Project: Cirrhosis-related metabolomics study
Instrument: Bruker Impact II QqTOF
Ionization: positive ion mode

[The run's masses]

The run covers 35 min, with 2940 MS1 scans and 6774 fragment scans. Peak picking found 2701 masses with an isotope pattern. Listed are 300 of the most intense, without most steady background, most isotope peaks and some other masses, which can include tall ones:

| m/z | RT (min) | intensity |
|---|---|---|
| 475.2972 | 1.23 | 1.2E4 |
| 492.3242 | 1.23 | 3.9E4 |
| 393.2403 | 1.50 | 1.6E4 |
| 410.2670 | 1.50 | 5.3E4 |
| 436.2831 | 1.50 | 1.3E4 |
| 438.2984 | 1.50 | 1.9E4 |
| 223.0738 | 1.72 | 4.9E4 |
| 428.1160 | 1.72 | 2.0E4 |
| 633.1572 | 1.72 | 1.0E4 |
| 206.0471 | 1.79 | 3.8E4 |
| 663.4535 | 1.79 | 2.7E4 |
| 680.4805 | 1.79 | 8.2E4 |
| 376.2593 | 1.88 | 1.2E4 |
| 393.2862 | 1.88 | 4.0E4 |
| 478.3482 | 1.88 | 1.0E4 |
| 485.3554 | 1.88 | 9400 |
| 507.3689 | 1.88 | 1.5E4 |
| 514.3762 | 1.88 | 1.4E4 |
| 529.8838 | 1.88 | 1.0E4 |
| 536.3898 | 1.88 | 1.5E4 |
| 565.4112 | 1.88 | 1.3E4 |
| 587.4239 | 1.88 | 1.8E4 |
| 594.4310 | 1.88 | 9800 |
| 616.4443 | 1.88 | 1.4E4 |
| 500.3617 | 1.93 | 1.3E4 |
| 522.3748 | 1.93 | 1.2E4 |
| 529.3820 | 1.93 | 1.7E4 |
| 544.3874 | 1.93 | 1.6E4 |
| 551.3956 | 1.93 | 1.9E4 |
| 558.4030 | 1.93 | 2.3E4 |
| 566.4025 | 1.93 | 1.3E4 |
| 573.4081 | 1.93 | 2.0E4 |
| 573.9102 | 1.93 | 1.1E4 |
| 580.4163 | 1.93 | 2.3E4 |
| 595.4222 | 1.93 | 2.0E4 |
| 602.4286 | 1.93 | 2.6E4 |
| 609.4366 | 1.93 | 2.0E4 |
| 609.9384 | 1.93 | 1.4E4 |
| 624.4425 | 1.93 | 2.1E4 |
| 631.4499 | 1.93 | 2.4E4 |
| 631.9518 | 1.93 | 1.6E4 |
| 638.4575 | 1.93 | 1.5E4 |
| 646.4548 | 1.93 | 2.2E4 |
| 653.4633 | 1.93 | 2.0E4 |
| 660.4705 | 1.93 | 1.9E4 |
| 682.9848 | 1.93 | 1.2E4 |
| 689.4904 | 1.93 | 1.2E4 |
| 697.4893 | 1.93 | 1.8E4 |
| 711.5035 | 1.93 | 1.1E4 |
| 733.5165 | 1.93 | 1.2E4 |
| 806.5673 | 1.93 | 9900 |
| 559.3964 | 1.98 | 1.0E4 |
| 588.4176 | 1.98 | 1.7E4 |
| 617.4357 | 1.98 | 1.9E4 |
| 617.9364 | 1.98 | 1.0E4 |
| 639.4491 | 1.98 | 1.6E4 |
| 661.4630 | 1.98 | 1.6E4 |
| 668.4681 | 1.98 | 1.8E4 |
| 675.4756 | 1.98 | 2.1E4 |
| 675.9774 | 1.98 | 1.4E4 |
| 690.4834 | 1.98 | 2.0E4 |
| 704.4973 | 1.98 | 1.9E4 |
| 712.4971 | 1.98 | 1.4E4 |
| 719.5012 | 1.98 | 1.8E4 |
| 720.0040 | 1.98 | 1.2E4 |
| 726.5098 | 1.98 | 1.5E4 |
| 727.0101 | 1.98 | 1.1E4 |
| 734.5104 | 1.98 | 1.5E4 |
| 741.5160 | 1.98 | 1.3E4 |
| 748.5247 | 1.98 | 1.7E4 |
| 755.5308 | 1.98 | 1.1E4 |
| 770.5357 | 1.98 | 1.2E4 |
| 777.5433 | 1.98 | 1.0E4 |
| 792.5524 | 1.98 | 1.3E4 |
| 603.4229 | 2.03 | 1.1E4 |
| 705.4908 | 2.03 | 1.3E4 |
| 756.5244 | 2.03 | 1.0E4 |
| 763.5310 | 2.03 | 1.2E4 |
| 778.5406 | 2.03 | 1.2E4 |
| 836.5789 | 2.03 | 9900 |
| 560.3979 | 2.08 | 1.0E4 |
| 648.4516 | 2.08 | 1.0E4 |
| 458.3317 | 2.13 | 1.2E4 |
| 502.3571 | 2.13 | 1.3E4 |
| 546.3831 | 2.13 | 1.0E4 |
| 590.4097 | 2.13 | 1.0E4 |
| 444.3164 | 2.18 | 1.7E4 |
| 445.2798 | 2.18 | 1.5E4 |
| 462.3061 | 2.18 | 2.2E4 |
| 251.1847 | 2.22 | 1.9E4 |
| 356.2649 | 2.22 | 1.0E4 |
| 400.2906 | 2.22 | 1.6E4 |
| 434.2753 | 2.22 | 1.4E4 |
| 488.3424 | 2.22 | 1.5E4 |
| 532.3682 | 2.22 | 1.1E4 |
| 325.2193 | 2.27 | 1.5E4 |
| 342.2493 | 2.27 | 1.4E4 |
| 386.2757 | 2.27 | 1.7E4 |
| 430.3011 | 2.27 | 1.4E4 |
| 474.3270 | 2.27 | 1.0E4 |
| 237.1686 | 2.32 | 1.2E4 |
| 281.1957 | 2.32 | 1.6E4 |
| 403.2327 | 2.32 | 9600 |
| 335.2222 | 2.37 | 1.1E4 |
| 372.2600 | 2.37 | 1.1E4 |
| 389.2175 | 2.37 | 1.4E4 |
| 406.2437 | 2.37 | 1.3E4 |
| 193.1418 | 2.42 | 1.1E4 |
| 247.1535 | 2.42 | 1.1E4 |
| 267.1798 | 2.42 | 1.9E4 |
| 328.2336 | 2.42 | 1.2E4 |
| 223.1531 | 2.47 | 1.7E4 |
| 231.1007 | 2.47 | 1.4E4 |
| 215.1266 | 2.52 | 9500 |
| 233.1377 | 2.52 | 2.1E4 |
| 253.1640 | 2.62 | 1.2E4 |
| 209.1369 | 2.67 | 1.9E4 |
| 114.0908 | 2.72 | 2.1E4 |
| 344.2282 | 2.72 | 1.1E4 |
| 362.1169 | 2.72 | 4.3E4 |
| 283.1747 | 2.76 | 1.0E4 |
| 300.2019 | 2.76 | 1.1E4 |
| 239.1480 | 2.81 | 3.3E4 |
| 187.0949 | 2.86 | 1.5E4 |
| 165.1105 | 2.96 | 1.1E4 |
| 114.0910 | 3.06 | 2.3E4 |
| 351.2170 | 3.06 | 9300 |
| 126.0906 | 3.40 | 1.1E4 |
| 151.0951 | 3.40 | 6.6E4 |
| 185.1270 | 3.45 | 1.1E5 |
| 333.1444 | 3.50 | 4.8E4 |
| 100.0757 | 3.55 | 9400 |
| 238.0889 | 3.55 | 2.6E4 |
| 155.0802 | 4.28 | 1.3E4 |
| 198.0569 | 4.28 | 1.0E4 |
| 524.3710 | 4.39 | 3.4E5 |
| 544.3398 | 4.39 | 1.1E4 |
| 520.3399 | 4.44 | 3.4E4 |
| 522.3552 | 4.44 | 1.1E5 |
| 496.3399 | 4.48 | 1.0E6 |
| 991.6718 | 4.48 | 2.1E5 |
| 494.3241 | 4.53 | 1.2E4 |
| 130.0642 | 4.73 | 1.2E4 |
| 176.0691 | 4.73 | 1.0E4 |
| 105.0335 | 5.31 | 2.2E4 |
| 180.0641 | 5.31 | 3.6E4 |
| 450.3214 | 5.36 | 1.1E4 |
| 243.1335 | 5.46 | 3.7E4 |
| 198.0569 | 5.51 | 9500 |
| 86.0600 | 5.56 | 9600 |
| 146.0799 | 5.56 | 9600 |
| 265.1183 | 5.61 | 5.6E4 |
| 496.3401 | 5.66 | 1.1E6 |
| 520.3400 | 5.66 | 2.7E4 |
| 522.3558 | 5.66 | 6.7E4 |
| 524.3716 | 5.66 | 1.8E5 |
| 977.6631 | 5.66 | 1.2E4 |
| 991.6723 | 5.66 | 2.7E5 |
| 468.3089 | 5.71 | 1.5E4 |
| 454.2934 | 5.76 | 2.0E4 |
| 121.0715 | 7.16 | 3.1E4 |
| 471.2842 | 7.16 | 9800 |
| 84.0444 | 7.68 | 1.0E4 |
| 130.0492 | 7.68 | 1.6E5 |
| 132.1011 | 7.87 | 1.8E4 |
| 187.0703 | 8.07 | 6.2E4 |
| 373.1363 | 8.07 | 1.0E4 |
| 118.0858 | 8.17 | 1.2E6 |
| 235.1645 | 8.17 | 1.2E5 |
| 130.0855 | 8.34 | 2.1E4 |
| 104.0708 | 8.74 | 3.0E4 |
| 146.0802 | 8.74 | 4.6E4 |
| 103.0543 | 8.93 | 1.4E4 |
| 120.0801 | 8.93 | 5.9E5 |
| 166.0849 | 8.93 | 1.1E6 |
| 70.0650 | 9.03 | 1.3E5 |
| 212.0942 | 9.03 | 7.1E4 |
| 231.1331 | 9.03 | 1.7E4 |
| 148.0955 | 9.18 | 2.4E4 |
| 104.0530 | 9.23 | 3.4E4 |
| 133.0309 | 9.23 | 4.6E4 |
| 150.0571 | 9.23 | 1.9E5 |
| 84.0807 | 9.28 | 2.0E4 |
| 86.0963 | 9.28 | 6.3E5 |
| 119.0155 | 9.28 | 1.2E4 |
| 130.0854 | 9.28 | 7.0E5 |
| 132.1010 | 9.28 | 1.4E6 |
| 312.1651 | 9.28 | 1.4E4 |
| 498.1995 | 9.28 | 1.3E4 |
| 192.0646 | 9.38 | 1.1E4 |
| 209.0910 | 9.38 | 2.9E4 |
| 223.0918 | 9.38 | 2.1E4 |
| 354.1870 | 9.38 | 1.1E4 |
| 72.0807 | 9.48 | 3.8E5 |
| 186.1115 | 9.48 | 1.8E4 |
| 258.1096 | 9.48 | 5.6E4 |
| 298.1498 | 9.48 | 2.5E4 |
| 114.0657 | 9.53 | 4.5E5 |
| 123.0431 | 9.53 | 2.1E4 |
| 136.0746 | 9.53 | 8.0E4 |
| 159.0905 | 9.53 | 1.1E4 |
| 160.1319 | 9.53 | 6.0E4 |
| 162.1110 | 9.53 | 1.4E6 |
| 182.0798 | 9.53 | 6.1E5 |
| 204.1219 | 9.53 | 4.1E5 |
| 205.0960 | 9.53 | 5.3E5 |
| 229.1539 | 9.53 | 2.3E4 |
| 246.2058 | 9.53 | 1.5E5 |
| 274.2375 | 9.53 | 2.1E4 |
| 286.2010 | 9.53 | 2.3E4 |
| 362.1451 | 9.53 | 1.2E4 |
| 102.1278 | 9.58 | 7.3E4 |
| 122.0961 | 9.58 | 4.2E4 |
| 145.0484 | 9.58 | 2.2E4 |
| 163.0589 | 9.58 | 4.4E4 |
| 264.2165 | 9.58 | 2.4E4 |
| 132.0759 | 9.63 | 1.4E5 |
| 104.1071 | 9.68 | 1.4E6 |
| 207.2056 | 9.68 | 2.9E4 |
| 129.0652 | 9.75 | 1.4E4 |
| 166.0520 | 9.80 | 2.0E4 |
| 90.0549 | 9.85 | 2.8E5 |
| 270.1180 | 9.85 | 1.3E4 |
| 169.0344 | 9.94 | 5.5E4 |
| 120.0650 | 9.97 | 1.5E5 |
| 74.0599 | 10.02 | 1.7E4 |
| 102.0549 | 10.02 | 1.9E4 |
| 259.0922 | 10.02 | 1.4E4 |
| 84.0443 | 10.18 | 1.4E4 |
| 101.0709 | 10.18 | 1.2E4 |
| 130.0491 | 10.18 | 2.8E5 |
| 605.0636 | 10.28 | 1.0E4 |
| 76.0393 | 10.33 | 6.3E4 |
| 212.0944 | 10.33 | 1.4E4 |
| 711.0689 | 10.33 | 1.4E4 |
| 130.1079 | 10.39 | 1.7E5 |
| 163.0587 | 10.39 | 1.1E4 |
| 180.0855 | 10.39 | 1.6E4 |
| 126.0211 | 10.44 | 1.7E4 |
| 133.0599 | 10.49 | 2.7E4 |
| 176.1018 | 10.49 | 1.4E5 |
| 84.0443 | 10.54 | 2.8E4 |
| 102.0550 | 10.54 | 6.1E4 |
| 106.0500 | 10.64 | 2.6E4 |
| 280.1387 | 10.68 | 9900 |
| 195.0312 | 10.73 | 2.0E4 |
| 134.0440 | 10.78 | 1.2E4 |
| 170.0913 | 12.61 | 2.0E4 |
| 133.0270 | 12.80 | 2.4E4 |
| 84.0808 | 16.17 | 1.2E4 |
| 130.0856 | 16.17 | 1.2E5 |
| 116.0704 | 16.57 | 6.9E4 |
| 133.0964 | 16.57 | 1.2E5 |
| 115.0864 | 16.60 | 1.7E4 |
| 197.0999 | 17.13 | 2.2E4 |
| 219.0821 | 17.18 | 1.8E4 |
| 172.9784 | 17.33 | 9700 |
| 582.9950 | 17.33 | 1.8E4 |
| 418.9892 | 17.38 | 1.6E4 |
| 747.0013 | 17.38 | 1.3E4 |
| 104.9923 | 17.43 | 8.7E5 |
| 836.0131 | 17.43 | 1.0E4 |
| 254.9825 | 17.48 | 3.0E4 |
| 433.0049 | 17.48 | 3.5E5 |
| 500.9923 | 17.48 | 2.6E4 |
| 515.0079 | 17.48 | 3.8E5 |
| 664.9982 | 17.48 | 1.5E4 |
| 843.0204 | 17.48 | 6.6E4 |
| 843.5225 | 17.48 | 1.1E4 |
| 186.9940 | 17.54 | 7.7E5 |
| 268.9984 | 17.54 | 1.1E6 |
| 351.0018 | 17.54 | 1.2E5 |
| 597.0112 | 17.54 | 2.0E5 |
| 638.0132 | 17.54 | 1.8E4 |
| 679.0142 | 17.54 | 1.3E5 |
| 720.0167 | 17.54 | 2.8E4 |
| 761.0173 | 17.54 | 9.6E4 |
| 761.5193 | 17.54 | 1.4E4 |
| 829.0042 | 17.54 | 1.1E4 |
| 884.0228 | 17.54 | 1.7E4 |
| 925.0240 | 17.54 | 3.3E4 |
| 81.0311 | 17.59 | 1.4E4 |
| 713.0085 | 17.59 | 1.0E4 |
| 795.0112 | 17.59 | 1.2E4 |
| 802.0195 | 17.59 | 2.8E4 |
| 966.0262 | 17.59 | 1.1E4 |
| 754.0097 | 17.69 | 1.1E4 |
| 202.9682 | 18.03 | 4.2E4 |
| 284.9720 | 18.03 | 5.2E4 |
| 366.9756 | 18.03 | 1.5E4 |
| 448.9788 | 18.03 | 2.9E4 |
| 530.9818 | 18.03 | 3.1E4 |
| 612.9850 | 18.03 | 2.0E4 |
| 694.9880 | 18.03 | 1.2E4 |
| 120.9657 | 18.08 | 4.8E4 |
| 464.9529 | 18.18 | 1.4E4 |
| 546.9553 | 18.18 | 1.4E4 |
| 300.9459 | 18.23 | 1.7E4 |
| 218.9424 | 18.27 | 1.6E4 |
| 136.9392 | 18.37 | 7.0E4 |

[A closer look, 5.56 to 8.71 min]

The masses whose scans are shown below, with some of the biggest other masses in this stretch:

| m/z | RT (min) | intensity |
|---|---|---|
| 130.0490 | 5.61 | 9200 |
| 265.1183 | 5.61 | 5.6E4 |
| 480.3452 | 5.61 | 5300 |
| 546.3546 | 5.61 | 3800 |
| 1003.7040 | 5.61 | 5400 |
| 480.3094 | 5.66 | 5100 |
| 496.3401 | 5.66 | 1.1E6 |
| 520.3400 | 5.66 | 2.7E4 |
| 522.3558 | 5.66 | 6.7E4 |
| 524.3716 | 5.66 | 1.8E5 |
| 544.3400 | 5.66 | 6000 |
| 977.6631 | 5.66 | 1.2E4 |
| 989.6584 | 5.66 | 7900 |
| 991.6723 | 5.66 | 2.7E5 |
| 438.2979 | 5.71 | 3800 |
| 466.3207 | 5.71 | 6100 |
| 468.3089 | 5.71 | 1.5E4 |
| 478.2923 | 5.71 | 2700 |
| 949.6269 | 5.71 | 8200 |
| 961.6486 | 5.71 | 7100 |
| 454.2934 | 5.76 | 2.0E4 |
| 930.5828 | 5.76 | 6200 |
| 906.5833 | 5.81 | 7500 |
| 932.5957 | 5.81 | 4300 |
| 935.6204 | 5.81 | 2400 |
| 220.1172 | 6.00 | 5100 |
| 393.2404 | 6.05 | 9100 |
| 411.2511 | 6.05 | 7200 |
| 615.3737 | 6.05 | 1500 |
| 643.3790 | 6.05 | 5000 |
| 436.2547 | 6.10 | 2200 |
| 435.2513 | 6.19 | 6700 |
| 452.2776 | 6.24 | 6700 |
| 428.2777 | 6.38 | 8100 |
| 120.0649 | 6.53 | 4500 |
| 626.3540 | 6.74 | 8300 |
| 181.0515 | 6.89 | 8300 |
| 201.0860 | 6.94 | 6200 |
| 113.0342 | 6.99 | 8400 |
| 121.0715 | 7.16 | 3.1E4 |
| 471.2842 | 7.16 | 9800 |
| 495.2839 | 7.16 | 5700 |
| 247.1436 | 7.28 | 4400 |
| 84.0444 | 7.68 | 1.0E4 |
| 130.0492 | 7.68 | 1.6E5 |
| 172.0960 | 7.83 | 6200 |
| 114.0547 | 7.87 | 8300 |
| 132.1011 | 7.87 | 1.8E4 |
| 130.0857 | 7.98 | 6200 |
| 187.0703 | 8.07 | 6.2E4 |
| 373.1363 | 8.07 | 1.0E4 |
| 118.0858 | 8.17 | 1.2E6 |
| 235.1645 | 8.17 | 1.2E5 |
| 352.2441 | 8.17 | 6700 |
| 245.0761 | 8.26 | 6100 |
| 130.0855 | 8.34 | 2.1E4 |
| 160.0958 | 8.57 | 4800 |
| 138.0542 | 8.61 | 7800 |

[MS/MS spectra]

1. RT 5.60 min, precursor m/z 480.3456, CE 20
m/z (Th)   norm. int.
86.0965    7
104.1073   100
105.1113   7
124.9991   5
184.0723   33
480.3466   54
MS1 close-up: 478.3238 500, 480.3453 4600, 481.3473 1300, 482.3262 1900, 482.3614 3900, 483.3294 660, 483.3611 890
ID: Composition C24H51NO6P+; not identified further. Class: Glycerophospholipids.
Annotated peaks:
m/z 86.0965 C5H12N+
m/z 104.1073 C5H14NO+
m/z 124.9991 C2H6O4P+
m/z 184.0723 C5H15NO4P+
m/z 480.3466 precursor

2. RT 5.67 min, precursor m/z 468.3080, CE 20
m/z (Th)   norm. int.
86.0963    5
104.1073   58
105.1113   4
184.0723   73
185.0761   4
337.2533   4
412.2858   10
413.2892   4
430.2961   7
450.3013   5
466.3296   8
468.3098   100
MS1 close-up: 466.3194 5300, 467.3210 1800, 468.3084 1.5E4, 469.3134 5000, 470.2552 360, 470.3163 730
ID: Composition C22H47NO7P+; not identified further.
Annotated peaks:
m/z 86.0963 C5H12N+
m/z 104.1073 C5H14NO+
m/z 184.0723 C5H15NO4P+
m/z 412.2858 C19H43NO6P+ loss of C3H4O
m/z 430.2961 C19H45NO7P+ loss of C3H2
m/z 450.3013 C22H45NO6P+ loss of H2O
m/z 468.3098 precursor

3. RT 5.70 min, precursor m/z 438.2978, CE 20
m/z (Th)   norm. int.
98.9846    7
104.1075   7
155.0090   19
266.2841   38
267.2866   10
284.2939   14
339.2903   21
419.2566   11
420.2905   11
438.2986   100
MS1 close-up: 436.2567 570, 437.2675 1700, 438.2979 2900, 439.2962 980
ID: C21H45NO6P+; most likely C21H44NO6P as [M+H]+. No structure assigned.
Annotated peaks:
m/z 98.9846 H4O4P+
m/z 104.1075 C5H14NO+
m/z 155.0090 C3H8O5P+
m/z 266.2841 C18H36N+
m/z 284.2939 C18H38NO+
m/z 339.2903 C21H39O3+
m/z 420.2905 C21H43NO5P+ loss of H2O
m/z 438.2986 precursor

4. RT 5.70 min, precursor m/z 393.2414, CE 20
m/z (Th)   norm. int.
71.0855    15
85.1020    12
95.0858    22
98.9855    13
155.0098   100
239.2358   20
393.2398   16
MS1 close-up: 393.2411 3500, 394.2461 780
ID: Composition C19H38O6P+; not identified further.
Annotated peaks:
m/z 71.0855 C5H11+
m/z 85.1020 C6H13+
m/z 95.0858 C7H11+
m/z 98.9855 H4O4P+
m/z 155.0098 C3H8O5P+
m/z 239.2358 C16H31O+
m/z 393.2398 precursor
Structure candidates for C19H37O6P [M+H]+, most likely first:
CPA(16:0/0:0), CCCCCCCCCCCCCCCC(=O)OCC1COP(=O)(O)O1: 46%
other: 54%

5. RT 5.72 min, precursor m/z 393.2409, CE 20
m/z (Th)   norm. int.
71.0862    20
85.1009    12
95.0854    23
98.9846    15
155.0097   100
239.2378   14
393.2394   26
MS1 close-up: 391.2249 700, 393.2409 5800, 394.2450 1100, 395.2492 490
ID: Composition C19H38O6P+; not identified further.
Annotated peaks:
m/z 71.0862 C5H11+
m/z 85.1009 C6H13+
m/z 95.0854 C7H11+
m/z 98.9846 H4O4P+
m/z 155.0097 C3H8O5P+
m/z 239.2378 C16H31O+
m/z 393.2394 precursor
Structure candidates for C19H37O6P [M+H]+, most likely first:
CPA(16:0/0:0), CCCCCCCCCCCCCCCC(=O)OCC1COP(=O)(O)O1: 46%
other: 54%

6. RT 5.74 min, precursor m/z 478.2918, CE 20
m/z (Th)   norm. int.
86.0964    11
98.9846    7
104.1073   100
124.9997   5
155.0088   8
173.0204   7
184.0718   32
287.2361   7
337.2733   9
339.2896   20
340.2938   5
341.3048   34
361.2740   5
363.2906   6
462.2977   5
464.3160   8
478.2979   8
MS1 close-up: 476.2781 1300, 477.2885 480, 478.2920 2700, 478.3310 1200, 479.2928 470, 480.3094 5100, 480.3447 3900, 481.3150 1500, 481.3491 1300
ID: Composition C23H45NO7P+; not identified further. Class: Glycerophospholipids.
Annotated peaks:
m/z 86.0964 C5H12N+
m/z 98.9846 H4O4P+
m/z 104.1073 C5H14NO+
m/z 124.9997 C2H6O4P+
m/z 155.0088 C3H8O5P+
m/z 173.0204 C3H10O6P+
m/z 184.0718 C5H15NO4P+
m/z 287.2361 C20H31O+
m/z 337.2733 C21H37O3+
m/z 339.2896 C21H39O3+
m/z 341.3048 C21H41O3+

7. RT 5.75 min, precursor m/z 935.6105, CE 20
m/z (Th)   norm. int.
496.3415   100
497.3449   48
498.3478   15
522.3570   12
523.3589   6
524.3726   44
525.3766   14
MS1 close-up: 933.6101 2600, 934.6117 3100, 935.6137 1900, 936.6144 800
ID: A weak lead: LPC 14:0, C22H46NO7P, [2M+H]+. This ion alone may not settle the call.

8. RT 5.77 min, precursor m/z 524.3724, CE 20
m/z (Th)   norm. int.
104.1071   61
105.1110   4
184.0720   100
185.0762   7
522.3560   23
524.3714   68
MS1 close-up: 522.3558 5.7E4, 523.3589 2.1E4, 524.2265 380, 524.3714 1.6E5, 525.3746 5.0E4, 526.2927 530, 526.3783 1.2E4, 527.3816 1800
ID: Composition C26H55NO7P+; not identified further.
Annotated peaks:
m/z 104.1071 C5H14NO+
m/z 184.0720 C5H15NO4P+
m/z 524.3714 precursor

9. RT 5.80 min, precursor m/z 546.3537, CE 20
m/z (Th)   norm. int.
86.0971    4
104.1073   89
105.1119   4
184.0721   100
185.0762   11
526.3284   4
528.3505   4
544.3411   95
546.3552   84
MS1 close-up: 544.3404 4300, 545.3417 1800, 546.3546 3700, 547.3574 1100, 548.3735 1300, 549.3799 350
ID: Composition C26H54NNaO7P+; not identified further. Class: Glycerophospholipids. This ion alone may not settle the call.
Annotated peaks:
m/z 86.0971 C5H12N+
m/z 104.1073 C5H14NO+
m/z 546.3552 precursor

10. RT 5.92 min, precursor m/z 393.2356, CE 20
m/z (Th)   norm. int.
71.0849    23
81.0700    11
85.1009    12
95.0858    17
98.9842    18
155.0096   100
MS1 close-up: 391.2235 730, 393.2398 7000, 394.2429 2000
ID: Composition C19H38O6P+; not identified further.
Annotated peaks:
m/z 71.0849 C5H11+
m/z 81.0700 C6H9+
m/z 85.1009 C6H13+
m/z 95.0858 C7H11+
m/z 98.9842 H4O4P+
m/z 155.0096 C3H8O5P+

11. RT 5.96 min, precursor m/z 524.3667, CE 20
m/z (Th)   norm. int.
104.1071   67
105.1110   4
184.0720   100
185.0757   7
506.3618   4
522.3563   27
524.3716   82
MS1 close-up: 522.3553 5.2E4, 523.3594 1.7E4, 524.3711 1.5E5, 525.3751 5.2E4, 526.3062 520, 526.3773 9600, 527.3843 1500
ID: Composition C26H55NO7P+; not identified further.
Annotated peaks:
m/z 104.1071 C5H14NO+
m/z 184.0720 C5H15NO4P+
m/z 506.3618 C26H53NO6P+ loss of H2O
m/z 524.3716 precursor

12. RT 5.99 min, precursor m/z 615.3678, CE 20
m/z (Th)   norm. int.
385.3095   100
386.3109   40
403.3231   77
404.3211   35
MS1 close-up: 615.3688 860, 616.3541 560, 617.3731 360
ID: C32H55O11+; most likely C32H54O11 as [M+H]+. No structure assigned.
Annotated peaks:
m/z 385.3095 C26H41O2+
m/z 403.3231 C26H43O3+

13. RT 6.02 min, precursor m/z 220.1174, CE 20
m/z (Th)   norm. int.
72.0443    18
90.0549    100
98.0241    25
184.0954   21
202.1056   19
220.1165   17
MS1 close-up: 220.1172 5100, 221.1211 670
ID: C9H17NO5, seen as [M+H]+; assigned to pantothenic acid, CC(C)(CO)C(O)C(=O)NCCC(=O)O.
Annotated peaks:
m/z 72.0443 C3H6NO+
m/z 90.0549 C3H8NO2+
m/z 98.0241 C4H4NO2+
m/z 184.0954 C9H14NO3+ loss of 2 H2O
m/z 202.1056 C9H16NO4+ loss of H2O
m/z 220.1165 precursor
Structure candidates for C9H17NO5 [M+H]+, most likely first:
pantothenic acid, CC(C)(CO)C(O)C(=O)NCCC(=O)O: 100%
other: 0%

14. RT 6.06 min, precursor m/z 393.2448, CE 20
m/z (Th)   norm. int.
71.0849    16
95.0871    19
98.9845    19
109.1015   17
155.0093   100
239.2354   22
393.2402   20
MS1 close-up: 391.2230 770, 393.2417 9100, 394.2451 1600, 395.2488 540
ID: Composition C19H38O6P+; not identified further.
Annotated peaks:
m/z 71.0849 C5H11+
m/z 95.0871 C7H11+
m/z 98.9845 H4O4P+
m/z 109.1015 C8H13+
m/z 155.0093 C3H8O5P+
m/z 239.2354 C16H31O+
m/z 393.2402 precursor
Structure candidates for C19H37O6P [M+H]+, most likely first:
CPA(16:0/0:0), CCCCCCCCCCCCCCCC(=O)OCC1COP(=O)(O)O1: 46%
other: 54%

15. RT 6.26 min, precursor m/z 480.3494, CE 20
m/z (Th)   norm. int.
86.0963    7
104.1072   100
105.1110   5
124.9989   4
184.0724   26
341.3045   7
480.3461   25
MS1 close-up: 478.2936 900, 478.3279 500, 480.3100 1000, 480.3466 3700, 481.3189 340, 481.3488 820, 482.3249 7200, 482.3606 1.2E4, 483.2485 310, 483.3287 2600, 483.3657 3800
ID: C24H51NO6P+; most likely C24H50NO6P as [M+H]+. No structure assigned.
Annotated peaks:
m/z 86.0963 C5H12N+
m/z 104.1072 C5H14NO+
m/z 124.9989 C2H6O4P+
m/z 184.0724 C5H15NO4P+
m/z 341.3045 C21H41O3+
m/z 480.3461 precursor

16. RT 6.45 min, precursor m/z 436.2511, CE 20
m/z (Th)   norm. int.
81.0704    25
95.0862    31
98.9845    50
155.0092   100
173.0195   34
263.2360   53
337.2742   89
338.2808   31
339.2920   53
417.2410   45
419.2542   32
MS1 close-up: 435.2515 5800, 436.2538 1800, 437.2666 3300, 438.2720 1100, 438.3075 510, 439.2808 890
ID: Probably LPA 18:2, C21H39O7P, as [M+H]+. The selected precursor is its M+1 isotope peak.

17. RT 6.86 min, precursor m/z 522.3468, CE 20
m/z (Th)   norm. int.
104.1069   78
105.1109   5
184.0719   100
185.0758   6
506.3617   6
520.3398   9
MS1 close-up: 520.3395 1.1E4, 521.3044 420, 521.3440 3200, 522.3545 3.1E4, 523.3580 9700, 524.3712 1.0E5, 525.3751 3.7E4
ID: Composition C26H53NO7P+; not identified further. Class: Glycerophospholipids.
Annotated peaks:
m/z 104.1069 C5H14NO+
m/z 184.0719 C5H15NO4P+

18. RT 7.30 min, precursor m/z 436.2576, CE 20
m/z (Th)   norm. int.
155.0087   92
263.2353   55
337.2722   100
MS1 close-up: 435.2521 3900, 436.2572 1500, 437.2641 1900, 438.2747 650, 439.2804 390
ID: Probably LPA 18:2, C21H39O7P, as [M+H]+. The selected precursor is its M+1 isotope peak.

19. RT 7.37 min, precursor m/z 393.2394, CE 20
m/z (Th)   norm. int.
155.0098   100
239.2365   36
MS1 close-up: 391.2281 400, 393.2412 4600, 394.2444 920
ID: A weak lead: LPA 16:0, C19H39O7P, [M+H-H2O]+. This ion alone may not settle the call.
Annotated peaks:
m/z 155.0098 C3H8O5P+
m/z 239.2365 C16H31O+

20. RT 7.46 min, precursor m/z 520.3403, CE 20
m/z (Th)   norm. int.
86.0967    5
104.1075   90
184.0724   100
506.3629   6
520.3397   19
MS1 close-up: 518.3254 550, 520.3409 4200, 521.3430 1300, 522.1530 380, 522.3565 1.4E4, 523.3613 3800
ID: C26H51NO7P+; most likely C26H50NO7P as [M+H]+. No structure assigned.
Annotated peaks:
m/z 86.0967 C5H12N+
m/z 104.1075 C5H14NO+
m/z 184.0724 C5H15NO4P+
m/z 520.3397 precursor

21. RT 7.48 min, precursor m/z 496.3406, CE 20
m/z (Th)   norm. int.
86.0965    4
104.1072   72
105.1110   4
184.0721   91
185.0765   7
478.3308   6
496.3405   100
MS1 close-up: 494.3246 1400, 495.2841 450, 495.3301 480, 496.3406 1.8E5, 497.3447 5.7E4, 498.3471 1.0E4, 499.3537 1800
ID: Composition C24H51NO7P+; not identified further.
Annotated peaks:
m/z 86.0965 C5H12N+
m/z 104.1072 C5H14NO+
m/z 184.0721 C5H15NO4P+
m/z 478.3308 C24H49NO6P+ loss of H2O
m/z 496.3405 precursor

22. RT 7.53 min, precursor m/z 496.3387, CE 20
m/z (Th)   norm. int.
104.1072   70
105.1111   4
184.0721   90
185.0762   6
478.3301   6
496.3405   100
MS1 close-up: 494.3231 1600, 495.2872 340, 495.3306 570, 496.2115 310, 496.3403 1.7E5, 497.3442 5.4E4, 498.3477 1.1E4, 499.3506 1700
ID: Composition C24H51NO7P+; not identified further.
Annotated peaks:
m/z 104.1072 C5H14NO+
m/z 184.0721 C5H15NO4P+
m/z 478.3301 C24H49NO6P+ loss of H2O
m/z 496.3405 precursor

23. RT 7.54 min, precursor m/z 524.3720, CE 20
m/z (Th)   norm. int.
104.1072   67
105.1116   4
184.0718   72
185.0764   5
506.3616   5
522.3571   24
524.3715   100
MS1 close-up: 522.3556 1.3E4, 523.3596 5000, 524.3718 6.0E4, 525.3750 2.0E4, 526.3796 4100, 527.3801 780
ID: Composition C26H55NO7P+; not identified further.
Annotated peaks:
m/z 104.1072 C5H14NO+
m/z 184.0718 C5H15NO4P+
m/z 506.3616 C26H53NO6P+ loss of H2O
m/z 524.3715 precursor

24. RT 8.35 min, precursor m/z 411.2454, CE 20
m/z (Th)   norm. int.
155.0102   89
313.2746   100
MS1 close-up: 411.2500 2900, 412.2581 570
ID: Probably LPA 16:0, C19H39O7P, as [M+H]+. A better scan would help confirm this.
Annotated peaks:
m/z 155.0102 C3H8O5P+
m/z 313.2746 C19H37O3+ loss of H3PO4

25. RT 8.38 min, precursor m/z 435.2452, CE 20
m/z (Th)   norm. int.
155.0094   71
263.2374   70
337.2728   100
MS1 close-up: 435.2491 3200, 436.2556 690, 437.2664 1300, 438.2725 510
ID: Probably LPA 18:2, C21H39O7P, as [M+H]+.
Annotated peaks:
m/z 155.0094 C3H8O5P+
m/z 263.2374 C18H31O+
m/z 337.2728 C21H37O3+ loss of H3PO4

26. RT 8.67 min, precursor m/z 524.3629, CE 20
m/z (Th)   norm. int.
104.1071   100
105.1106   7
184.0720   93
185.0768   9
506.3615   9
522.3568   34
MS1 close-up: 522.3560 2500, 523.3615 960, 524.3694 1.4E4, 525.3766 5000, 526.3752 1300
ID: Composition C26H55NO7P+; not identified further.
Annotated peaks:
m/z 104.1071 C5H14NO+
m/z 184.0720 C5H15NO4P+
m/z 506.3615 C26H53NO6P+ loss of H2O

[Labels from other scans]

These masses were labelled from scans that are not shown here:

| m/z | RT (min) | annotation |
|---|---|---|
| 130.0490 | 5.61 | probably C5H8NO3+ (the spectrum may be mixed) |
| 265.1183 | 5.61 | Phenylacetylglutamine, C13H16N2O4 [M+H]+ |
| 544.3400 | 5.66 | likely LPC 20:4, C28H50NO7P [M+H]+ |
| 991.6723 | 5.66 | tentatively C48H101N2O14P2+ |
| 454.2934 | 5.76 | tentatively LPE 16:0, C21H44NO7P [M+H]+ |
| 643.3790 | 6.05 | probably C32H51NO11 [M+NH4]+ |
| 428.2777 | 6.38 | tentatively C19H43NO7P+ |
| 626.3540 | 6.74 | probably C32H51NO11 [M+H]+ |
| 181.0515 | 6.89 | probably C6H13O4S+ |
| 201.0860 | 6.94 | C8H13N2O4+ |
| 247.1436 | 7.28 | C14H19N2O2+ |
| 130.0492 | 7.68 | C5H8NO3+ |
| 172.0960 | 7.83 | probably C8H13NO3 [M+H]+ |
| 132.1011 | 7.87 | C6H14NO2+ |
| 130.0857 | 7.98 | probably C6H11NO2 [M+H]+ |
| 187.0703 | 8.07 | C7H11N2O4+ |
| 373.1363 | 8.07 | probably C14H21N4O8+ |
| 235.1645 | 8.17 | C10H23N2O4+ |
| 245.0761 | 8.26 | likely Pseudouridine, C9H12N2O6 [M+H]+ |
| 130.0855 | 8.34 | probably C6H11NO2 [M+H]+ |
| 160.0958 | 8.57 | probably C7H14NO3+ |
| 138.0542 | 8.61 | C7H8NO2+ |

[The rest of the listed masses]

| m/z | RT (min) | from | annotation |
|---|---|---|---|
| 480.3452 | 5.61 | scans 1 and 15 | probably C24H50NO6P [M+H]+ |
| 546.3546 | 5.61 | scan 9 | probably C26H54NNaO7P+ |
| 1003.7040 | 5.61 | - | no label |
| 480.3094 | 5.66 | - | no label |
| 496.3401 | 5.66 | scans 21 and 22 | C24H51NO7P+ |
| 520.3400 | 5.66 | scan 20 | probably C26H50NO7P [M+H]+ |
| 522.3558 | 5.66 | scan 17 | C26H53NO7P+ |
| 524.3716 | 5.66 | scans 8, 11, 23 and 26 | C26H55NO7P+ |
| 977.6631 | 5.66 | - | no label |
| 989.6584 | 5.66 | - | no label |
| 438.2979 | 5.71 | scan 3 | probably C21H44NO6P [M+H]+ |
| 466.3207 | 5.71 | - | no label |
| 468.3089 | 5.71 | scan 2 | C22H47NO7P+ |
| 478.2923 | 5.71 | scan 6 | C23H45NO7P+ |
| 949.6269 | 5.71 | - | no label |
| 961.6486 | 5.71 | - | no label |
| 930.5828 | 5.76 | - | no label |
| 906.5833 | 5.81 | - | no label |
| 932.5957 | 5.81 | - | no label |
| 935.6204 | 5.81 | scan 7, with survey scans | probably an isotope peak of 934.6150, and not the ion that its scan alone suggests |
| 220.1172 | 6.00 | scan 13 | pantothenic acid, C9H17NO5 [M+H]+ |
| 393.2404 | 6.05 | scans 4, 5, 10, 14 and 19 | tentatively LPA 16:0, C19H39O7P [M+H-H2O]+ |
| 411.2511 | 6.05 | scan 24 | likely LPA 16:0, C19H39O7P [M+H]+ |
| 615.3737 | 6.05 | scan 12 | probably C32H54O11 [M+H]+ |
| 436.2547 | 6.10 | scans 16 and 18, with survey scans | probably an isotope peak of 435.2513 |
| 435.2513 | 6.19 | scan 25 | likely LPA 18:2, C21H39O7P [M+H]+ |
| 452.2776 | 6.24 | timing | probably [M+NH4]+ of the molecule that gives 435.2513 (likely LPA 18:2) |
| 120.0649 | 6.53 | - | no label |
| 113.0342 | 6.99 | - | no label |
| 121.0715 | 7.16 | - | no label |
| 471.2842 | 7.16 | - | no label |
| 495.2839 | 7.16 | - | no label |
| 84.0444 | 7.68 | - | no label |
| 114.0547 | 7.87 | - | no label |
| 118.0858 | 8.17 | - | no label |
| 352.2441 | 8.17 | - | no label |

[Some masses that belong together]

- At 6.19 min, 2 masses probably come from one molecule, likely LPA 18:2 (C21H39O7P): 435.2513 [M+H]+ and 452.2776 [M+NH4]+.